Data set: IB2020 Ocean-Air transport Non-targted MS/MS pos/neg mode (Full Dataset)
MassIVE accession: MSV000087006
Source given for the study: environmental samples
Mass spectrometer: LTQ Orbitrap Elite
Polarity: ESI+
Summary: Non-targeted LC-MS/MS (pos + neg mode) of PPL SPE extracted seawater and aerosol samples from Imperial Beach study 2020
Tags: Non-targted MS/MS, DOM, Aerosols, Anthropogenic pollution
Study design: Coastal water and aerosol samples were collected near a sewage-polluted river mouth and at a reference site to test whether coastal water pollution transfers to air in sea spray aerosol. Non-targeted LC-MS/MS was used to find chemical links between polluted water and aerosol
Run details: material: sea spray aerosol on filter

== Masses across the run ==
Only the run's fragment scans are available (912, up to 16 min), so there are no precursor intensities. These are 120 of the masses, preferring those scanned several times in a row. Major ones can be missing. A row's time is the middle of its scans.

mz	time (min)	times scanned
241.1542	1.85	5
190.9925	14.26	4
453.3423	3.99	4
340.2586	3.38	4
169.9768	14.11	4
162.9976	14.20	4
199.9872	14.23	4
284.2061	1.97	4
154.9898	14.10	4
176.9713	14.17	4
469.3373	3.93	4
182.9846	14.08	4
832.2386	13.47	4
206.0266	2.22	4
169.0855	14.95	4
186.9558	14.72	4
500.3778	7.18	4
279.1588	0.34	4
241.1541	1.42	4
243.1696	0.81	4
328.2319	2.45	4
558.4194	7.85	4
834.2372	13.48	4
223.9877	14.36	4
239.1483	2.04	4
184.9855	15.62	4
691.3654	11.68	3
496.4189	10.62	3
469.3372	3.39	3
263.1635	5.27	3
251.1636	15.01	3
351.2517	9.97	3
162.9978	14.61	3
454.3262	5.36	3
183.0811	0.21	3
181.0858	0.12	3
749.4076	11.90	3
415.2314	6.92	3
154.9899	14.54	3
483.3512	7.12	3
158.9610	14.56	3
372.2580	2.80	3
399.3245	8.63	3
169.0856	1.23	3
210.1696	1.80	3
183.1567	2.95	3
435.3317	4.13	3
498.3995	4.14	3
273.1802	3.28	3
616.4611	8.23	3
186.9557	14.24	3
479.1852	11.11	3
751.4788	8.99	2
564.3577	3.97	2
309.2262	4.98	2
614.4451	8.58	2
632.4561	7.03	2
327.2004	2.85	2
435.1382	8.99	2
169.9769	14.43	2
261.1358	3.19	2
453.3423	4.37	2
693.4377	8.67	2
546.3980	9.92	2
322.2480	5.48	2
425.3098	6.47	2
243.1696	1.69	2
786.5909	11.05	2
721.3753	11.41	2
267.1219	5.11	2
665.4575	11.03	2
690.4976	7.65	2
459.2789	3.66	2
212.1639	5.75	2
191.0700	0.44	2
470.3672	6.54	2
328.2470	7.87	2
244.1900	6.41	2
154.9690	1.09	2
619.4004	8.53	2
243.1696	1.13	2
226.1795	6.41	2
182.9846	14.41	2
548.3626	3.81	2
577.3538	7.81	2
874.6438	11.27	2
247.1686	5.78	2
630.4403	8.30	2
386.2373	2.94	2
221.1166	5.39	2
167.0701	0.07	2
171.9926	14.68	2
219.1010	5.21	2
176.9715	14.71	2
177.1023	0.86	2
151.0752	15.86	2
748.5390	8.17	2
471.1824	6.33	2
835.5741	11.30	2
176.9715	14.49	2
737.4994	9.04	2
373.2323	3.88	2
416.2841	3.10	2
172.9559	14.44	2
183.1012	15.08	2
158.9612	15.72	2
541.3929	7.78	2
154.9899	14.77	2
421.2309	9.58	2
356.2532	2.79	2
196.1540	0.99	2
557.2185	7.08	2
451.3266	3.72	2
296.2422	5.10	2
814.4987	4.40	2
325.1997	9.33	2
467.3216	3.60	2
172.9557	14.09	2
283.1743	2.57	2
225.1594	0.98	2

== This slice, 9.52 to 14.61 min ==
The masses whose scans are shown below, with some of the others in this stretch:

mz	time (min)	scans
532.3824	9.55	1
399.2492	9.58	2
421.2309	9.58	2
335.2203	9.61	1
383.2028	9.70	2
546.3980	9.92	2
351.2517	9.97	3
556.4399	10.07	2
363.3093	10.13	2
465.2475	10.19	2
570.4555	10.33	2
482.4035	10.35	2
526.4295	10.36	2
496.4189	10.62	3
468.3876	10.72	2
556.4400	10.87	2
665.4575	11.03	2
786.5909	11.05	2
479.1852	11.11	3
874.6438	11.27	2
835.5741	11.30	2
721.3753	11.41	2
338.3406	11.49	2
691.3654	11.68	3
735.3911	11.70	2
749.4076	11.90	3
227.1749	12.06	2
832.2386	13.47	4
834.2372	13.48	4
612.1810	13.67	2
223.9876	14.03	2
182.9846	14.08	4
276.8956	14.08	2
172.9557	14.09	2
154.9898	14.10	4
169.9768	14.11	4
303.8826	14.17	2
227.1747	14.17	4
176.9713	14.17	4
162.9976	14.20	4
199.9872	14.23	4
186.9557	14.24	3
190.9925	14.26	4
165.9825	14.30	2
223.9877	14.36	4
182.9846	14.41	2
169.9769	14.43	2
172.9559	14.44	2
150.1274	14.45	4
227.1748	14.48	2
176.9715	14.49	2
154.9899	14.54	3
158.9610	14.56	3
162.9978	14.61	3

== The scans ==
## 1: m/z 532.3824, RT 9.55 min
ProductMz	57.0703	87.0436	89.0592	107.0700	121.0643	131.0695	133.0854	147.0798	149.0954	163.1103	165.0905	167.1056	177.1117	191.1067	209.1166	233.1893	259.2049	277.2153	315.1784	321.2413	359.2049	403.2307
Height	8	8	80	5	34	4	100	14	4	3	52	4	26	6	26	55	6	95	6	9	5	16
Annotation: [M+NH4]+ of C28H50O8, probably CC(C)(C)CC(C)(C)c1ccc(OCCOCCOCCOCCOCCOCCOCCO)cc1. Likely class: Benzene and substituted derivatives.
Ranked candidates for C28H50O8 [M+NH4]+: CC(C)(C)CC(C)(C)c1ccc(OCCOCCOCCOCCOCCOCCOCCO)cc1, p=0.74; none of these, p=0.26
Assigned peaks: 403.2307 = C20H35O8+; 359.2049 = C18H31O7+; 315.1784 = C16H27O6+; 277.2153 = C18H29O2+; 259.2049 = C18H27O+; 233.1893 = C16H25O+; 209.1166 = C12H17O3+; 191.1067 = C12H15O2+; 165.0905 = C10H13O2+; 147.0798 = C10H11O+; 121.0643 = C8H9O+; 107.0700 = C4H11O3+; 87.0436 = C4H7O2+; 57.0703 = C4H9+

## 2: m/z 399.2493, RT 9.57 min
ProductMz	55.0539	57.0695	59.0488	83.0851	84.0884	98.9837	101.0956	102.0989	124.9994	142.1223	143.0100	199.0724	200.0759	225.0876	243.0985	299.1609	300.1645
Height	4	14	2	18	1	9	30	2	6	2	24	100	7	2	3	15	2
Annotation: Tri(butoxyethyl)phosphate, C18H39O7P, [M+H]+, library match (level 2). SMILES C(CCC)OCCOP(=O)(OCCOCCCC)OCCOCCCC. Class: Organic acids and derivatives > Organic phosphoric acids and derivatives.
Assigned peaks: 299.1609 = C12H28O6P+; 243.0985 = C8H20O6P+; 225.0876 = C8H18O5P+; 199.0724 = C6H16O5P+; 143.0100 = C2H8O5P+; 124.9994 = C2H6O4P+; 101.0956 = C6H13O+; 98.9837 = H4O4P+; 83.0851 = C6H11+; 59.0488 = C3H7O+; 57.0695 = C4H9+

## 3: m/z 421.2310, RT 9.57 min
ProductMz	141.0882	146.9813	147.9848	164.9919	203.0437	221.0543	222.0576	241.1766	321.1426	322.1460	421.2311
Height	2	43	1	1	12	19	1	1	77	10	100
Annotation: Elutes with scan 2, and together they fit one molecule, C18H39O7P, as [M+H]+ there and [M+Na]+ here. The ion is then C18H39NaO7P+.
Ranked candidates for C18H39O7P [M+Na]+: Tri(butoxyethyl)phosphate, CCCCOCCOP(=O)(OCCOCCCC)OCCOCCCC, p=0.17; none of these, p=0.83
Assigned peaks: 421.2311 = C18H39NaO7P+ precursor; 321.1426 = C12H27NaO6P+; 221.0543 = C6H15NaO5P+; 203.0437 = C6H13NaO4P+; 146.9813 = C2H5NaO4P+

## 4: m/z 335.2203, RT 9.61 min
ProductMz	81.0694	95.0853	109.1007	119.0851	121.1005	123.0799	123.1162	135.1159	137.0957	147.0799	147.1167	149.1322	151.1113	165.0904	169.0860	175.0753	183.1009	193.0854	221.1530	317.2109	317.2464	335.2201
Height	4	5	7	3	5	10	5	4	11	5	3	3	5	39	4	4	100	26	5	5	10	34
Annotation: Ion formula C20H31O4+; adduct and structure open.
Assigned peaks: 335.2201 = C20H31O4+ precursor; 221.1530 = C14H21O2+; 193.0854 = C11H13O3+; 183.1009 = C10H15O3+; 165.0904 = C10H13O2+; 151.1113 = C10H15O+; 147.0799 = C10H11O+; 137.0957 = C9H13O+; 123.1162 = C9H15+; 123.0799 = C8H11O+; 121.1005 = C9H13+; 109.1007 = C8H13+; 95.0853 = C7H11+

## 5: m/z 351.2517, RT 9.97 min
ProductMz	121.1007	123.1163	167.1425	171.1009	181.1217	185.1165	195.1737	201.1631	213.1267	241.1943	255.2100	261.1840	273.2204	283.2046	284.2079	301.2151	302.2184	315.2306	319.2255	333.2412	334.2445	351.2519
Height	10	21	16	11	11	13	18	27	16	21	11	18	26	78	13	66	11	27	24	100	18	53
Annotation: Ion formula C21H35O4+; adduct and structure open. Likely class: Prenol lipids.
Assigned peaks: 351.2519 = C21H35O4+ precursor; 333.2412 = C21H33O3+; 319.2255 = C20H31O3+; 315.2306 = C21H31O2+; 301.2151 = C20H29O2+; 283.2046 = C20H27O+; 273.2204 = C19H29O+; 261.1840 = C17H25O2+; 255.2100 = C19H27+; 241.1943 = C18H25+; 201.1631 = C15H21+; 195.1737 = C13H23O+; 185.1165 = C10H17O3+; 181.1217 = C11H17O2+; 171.1009 = C9H15O3+; 167.1425 = C11H19O+; 123.1163 = C9H15+; 121.1007 = C9H13+

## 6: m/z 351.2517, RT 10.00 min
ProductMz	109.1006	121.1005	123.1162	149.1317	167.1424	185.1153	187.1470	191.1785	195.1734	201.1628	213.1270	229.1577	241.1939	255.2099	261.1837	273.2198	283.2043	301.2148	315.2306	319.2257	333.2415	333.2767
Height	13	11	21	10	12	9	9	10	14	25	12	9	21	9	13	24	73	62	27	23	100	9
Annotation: Ion formula C21H35O4+; adduct and structure open. Likely class: Prenol lipids.
Assigned peaks: 333.2415 = C21H33O3+; 319.2257 = C20H31O3+; 315.2306 = C21H31O2+; 301.2148 = C20H29O2+; 283.2043 = C20H27O+; 273.2198 = C19H29O+; 261.1837 = C17H25O2+; 255.2099 = C19H27+; 241.1939 = C18H25+; 201.1628 = C15H21+; 195.1734 = C13H23O+; 191.1785 = C14H23+; 187.1470 = C14H19+; 167.1424 = C11H19O+; 149.1317 = C11H17+; 123.1162 = C9H15+; 121.1005 = C9H13+; 109.1006 = C8H13+

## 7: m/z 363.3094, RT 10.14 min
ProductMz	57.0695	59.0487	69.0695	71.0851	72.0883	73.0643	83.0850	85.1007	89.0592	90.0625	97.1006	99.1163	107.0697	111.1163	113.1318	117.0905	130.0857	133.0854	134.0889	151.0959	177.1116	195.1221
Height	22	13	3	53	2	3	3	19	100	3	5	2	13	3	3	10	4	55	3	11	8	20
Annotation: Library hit: 3,6,9,12-Tetraoxatetracosan-1-ol; C20H42O5; [M+H]+; CCCCCCCCCCCCOCCOCCOCCOCCO. Branching and double-bond position are not determined by this spectrum.
Assigned peaks: 195.1221 = C8H19O5+; 151.0959 = C6H15O4+; 117.0905 = C6H13O2+; 113.1318 = C8H17+; 111.1163 = C8H15+; 107.0697 = C4H11O3+; 99.1163 = C7H15+; 97.1006 = C7H13+; 85.1007 = C6H13+; 83.0850 = C6H11+; 73.0643 = C4H9O+; 71.0851 = C5H11+; 69.0695 = C5H9+; 57.0695 = C4H9+

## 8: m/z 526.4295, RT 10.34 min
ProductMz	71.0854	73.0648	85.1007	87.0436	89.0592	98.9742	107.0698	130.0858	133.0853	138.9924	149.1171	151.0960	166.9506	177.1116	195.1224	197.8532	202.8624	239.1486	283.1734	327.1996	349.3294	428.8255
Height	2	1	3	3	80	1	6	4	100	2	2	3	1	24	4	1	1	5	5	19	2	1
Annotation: C27H60NO8+; most likely C27H56O8 as [M+NH4]+. No structure assigned. Likely class: Organooxygen compounds.
Ranked candidates for C27H56O8 [M+NH4]+: CCCCCCCCCCCCCOCCOCCOCCOCCOCCOCCOCCO, p=0.19; CCCCCCCCCCCC(C)OCCOCCOCCOCCOCCOCCOCCO (in silico), p=0.10; none of these, p=0.71
Assigned peaks: 327.1996 = C14H31O8+; 283.1734 = C12H27O7+; 239.1486 = C10H23O6+; 107.0698 = C4H11O3+

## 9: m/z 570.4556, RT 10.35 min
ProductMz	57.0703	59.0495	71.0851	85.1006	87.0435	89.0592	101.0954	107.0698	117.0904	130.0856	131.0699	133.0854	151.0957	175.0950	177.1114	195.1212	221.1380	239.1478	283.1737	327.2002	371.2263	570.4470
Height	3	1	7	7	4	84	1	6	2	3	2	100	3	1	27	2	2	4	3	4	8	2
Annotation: C29H64NO9+; most likely C29H60O9 as [M+NH4]+. No structure assigned. Likely class: Organooxygen compounds.
Ranked candidates for C29H60O9 [M+NH4]+: CCCCCCCCCCCC(C)OCCOCCOCCOCCOCCOCCOCCOCCO, p=0.26; CCCCCCCCCCCCCOCCOCCOCCOCCOCCOCCOCCOCCO, p=0.14; CCCCCCCCCCC(CC)OCCOCCOCCOCCOCCOCCOCCOCCO (in silico), p=0.04; CCCCCCC(CCCCCC)OCCOCCOCCOCCOCCOCCOCCOCCO (in silico), p=0.03; none of these, p=0.53
Assigned peaks: 371.2263 = C16H35O9+; 177.1114 = C8H17O4+; 133.0854 = C6H13O3+; 107.0698 = C4H11O3+; 89.0592 = C4H9O2+; 85.1006 = C6H13+; 71.0851 = C5H11+

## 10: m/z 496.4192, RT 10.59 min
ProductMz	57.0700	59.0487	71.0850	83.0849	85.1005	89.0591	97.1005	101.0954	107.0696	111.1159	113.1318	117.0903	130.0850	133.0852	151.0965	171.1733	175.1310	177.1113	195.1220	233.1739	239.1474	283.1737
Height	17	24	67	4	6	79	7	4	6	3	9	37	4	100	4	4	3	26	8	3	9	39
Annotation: C26H58NO7+; most likely C26H54O7 as [M+NH4]+. No structure assigned. Likely class: Organooxygen compounds.
Ranked candidates for C26H54O7 [M+NH4]+: 3,6,9,12,15,18-Hexaoxadotriacontan-1-ol, CCCCCCCCCCCCCCOCCOCCOCCOCCOCCOCCO, p=0.24; none of these, p=0.76
Assigned peaks: 283.1737 = C12H27O7+; 239.1474 = C10H23O6+; 195.1220 = C8H19O5+; 171.1733 = C11H23O+; 151.0965 = C6H15O4+; 117.0903 = C6H13O2+; 113.1318 = C8H17+; 107.0696 = C4H11O3+; 101.0954 = C6H13O+; 97.1005 = C7H13+; 85.1005 = C6H13+; 83.0849 = C6H11+; 71.0850 = C5H11+; 59.0487 = C3H7O+; 57.0700 = C4H9+

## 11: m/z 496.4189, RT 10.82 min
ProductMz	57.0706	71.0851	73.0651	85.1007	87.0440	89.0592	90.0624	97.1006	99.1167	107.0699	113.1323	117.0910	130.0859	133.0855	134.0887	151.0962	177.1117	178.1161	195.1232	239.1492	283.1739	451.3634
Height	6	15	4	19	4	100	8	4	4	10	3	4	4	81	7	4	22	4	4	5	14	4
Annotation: C26H58NO7+; most likely C26H54O7 as [M+NH4]+. No structure assigned. Likely class: Organooxygen compounds.
Ranked candidates for C26H54O7 [M+NH4]+: 3,6,9,12,15,18-Hexaoxadotriacontan-1-ol, CCCCCCCCCCCCCCOCCOCCOCCOCCOCCOCCO, p=0.55; none of these, p=0.45
Assigned peaks: 283.1739 = C12H27O7+; 151.0962 = C6H15O4+; 107.0699 = C4H11O3+; 97.1006 = C7H13+; 85.1007 = C6H13+; 71.0851 = C5H11+; 57.0706 = C4H9+

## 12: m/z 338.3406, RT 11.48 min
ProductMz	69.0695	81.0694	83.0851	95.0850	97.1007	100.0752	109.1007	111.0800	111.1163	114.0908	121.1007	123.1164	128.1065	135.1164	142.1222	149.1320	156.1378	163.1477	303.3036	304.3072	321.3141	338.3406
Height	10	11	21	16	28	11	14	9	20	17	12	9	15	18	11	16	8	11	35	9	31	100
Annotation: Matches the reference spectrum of FA 22:1 amide: C22H43NO, ion [M+H]+. The chain is known only by its carbons and double bonds. Belongs to fatty acid amide.
Assigned peaks: 338.3406 = C22H44NO+ precursor; 321.3141 = C22H41O+; 303.3036 = C22H39+; 163.1477 = C12H19+; 156.1378 = C9H18NO+; 149.1320 = C11H17+; 142.1222 = C8H16NO+; 135.1164 = C10H15+; 128.1065 = C7H14NO+; 123.1164 = C9H15+; 121.1007 = C9H13+; 114.0908 = C6H12NO+; 111.1163 = C8H15+; 111.0800 = C7H11O+; 109.1007 = C8H13+; 100.0752 = C5H10NO+; 97.1007 = C7H13+; 95.0850 = C7H11+; 83.0851 = C6H11+; 81.0694 = C6H9+

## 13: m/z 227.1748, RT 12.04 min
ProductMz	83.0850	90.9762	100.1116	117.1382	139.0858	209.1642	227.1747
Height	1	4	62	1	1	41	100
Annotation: Ion formula C12H23N2O2+; adduct and structure open.
Assigned peaks: 227.1747 = C12H23N2O2+ precursor; 209.1642 = C12H21N2O+; 100.1116 = C6H14N+

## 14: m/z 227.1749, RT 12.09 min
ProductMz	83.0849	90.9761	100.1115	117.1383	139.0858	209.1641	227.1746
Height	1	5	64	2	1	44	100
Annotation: Ion formula C12H23N2O2+; adduct and structure open.
Assigned peaks: 227.1746 = C12H23N2O2+ precursor; 209.1641 = C12H21N2O+; 100.1115 = C6H14N+

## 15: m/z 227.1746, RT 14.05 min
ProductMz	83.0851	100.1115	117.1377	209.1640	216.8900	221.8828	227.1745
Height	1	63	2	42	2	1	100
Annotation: Ion formula C12H23N2O2+; adduct and structure open.
Assigned peaks: 227.1745 = C12H23N2O2+ precursor; 209.1640 = C12H21N2O+; 100.1115 = C6H14N+

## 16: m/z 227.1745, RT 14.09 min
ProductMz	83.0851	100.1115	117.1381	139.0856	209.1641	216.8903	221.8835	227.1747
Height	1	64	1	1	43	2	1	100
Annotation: Ion formula C12H23N2O2+; adduct and structure open.
Assigned peaks: 227.1747 = C12H23N2O2+ precursor; 209.1641 = C12H21N2O+; 100.1115 = C6H14N+

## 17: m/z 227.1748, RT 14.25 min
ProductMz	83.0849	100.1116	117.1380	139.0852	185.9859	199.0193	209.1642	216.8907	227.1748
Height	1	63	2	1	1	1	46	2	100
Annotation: Ion formula C12H23N2O2+; adduct and structure open.
Assigned peaks: 227.1748 = C12H23N2O2+ precursor; 209.1642 = C12H21N2O+; 100.1116 = C6H14N+

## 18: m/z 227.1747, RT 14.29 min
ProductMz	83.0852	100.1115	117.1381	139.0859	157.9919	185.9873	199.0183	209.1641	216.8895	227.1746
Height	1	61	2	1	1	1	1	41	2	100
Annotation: Ion formula C12H23N2O2+; adduct and structure open.
Assigned peaks: 227.1746 = C12H23N2O2+ precursor; 209.1641 = C12H21N2O+; 100.1115 = C6H14N+

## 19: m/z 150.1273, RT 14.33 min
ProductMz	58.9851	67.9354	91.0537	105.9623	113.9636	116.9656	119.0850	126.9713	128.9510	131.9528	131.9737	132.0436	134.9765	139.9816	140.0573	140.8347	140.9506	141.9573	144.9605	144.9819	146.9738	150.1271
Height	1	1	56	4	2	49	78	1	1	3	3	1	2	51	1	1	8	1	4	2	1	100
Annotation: Ion formula C10H16N+; adduct and structure open. Likely class: Benzene and substituted derivatives.
Assigned peaks: 150.1271 = C10H16N+ precursor; 119.0850 = C9H11+; 91.0537 = C7H7+

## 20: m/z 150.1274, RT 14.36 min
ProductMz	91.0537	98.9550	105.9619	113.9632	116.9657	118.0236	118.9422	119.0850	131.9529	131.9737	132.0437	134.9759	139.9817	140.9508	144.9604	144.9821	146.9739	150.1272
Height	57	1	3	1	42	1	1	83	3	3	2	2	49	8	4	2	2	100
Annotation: Ion formula C10H16N+; adduct and structure open. Likely class: Benzene and substituted derivatives.
Assigned peaks: 150.1272 = C10H16N+ precursor; 119.0850 = C9H11+; 91.0537 = C7H7+

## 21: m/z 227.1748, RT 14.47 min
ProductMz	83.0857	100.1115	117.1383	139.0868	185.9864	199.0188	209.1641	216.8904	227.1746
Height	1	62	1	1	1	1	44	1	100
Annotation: Ion formula C12H23N2O2+; adduct and structure open.
Assigned peaks: 227.1746 = C12H23N2O2+ precursor; 209.1641 = C12H21N2O+; 100.1115 = C6H14N+

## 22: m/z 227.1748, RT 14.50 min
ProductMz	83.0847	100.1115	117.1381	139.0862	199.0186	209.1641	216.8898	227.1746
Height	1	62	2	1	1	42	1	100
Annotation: Ion formula C12H23N2O2+; adduct and structure open.
Assigned peaks: 227.1746 = C12H23N2O2+ precursor; 209.1641 = C12H21N2O+; 100.1115 = C6H14N+

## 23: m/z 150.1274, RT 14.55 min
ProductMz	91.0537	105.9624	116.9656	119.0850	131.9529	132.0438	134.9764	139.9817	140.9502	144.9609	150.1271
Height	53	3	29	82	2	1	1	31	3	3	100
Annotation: Ion formula C10H16N+; adduct and structure open. Likely class: Benzene and substituted derivatives.
Assigned peaks: 150.1271 = C10H16N+ precursor; 119.0850 = C9H11+; 91.0537 = C7H7+

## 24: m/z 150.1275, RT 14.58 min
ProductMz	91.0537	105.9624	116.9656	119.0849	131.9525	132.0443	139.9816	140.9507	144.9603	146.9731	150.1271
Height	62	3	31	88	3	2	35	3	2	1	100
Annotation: Ion formula C10H16N+; adduct and structure open. Likely class: Benzene and substituted derivatives.
Assigned peaks: 150.1271 = C10H16N+ precursor; 119.0849 = C9H11+; 91.0537 = C7H7+

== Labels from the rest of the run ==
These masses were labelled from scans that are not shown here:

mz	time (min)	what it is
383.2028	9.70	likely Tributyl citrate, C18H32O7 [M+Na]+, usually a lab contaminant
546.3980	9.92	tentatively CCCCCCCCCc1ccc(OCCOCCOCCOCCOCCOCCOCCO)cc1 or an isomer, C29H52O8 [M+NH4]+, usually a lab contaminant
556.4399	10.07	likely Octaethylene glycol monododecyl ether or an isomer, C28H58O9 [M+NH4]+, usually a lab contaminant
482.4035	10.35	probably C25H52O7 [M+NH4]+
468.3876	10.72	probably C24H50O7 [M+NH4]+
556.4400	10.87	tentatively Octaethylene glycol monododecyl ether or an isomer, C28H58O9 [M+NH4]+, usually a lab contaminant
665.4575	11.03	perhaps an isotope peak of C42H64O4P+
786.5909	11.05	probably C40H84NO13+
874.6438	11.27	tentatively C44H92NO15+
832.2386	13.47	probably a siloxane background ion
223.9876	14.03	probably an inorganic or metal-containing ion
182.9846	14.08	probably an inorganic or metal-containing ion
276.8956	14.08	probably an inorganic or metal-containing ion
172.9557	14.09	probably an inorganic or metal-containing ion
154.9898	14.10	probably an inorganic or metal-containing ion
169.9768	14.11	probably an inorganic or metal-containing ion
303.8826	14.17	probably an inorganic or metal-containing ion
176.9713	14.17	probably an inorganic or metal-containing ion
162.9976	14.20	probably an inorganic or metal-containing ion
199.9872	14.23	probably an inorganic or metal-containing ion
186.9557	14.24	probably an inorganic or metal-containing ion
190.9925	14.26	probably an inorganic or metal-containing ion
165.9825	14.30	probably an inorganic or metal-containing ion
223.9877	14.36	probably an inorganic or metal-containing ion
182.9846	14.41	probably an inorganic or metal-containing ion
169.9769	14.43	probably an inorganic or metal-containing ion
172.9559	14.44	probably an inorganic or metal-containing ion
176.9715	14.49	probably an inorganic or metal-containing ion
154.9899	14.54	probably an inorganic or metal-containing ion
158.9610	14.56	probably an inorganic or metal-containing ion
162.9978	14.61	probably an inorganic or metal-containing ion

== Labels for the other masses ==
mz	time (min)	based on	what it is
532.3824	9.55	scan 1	likely CC(C)(C)CC(C)(C)c1ccc(OCCOCCOCCOCCOCCOCCOCCO)cc1, C28H50O8 [M+NH4]+, usually a lab contaminant
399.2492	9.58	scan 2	putatively Tri(butoxyethyl)phosphate, C18H39O7P [M+H]+, usually a lab contaminant
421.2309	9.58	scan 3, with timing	probably [M+Na]+ of the molecule that gives 399.2492 (putatively Tri(butoxyethyl)phosphate), usually a lab contaminant
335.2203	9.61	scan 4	C20H31O4+
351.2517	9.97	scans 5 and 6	C21H35O4+
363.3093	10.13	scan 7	putatively 3,6,9,12-Tetraoxatetracosan-1-ol or an isomer, C20H42O5 [M+H]+, usually a lab contaminant
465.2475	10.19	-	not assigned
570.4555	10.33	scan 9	probably C29H60O9 [M+NH4]+
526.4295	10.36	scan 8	probably C27H56O8 [M+NH4]+
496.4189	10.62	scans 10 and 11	probably C26H54O7 [M+NH4]+
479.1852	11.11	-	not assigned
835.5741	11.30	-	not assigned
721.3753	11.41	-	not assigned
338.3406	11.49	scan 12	putatively FA 22:1 amide, C22H43NO [M+H]+, usually a lab contaminant
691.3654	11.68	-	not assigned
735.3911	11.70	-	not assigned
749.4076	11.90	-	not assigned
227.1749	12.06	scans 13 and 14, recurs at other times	C12H23N2O2+ (perhaps background, or a peak's tail)
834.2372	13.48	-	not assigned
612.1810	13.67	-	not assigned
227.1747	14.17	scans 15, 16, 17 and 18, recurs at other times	C12H23N2O2+ (perhaps background, or a peak's tail)
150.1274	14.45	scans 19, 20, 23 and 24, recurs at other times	C10H16N+ (perhaps background, or a peak's tail)
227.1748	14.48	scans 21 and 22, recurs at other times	C12H23N2O2+ (perhaps background, or a peak's tail)

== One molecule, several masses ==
- At 9.58 min, 2 masses probably come from one molecule, putatively Tri(butoxyethyl)phosphate (C18H39O7P), usually a lab contaminant: 399.2492 [M+H]+ and 421.2309 [M+Na]+.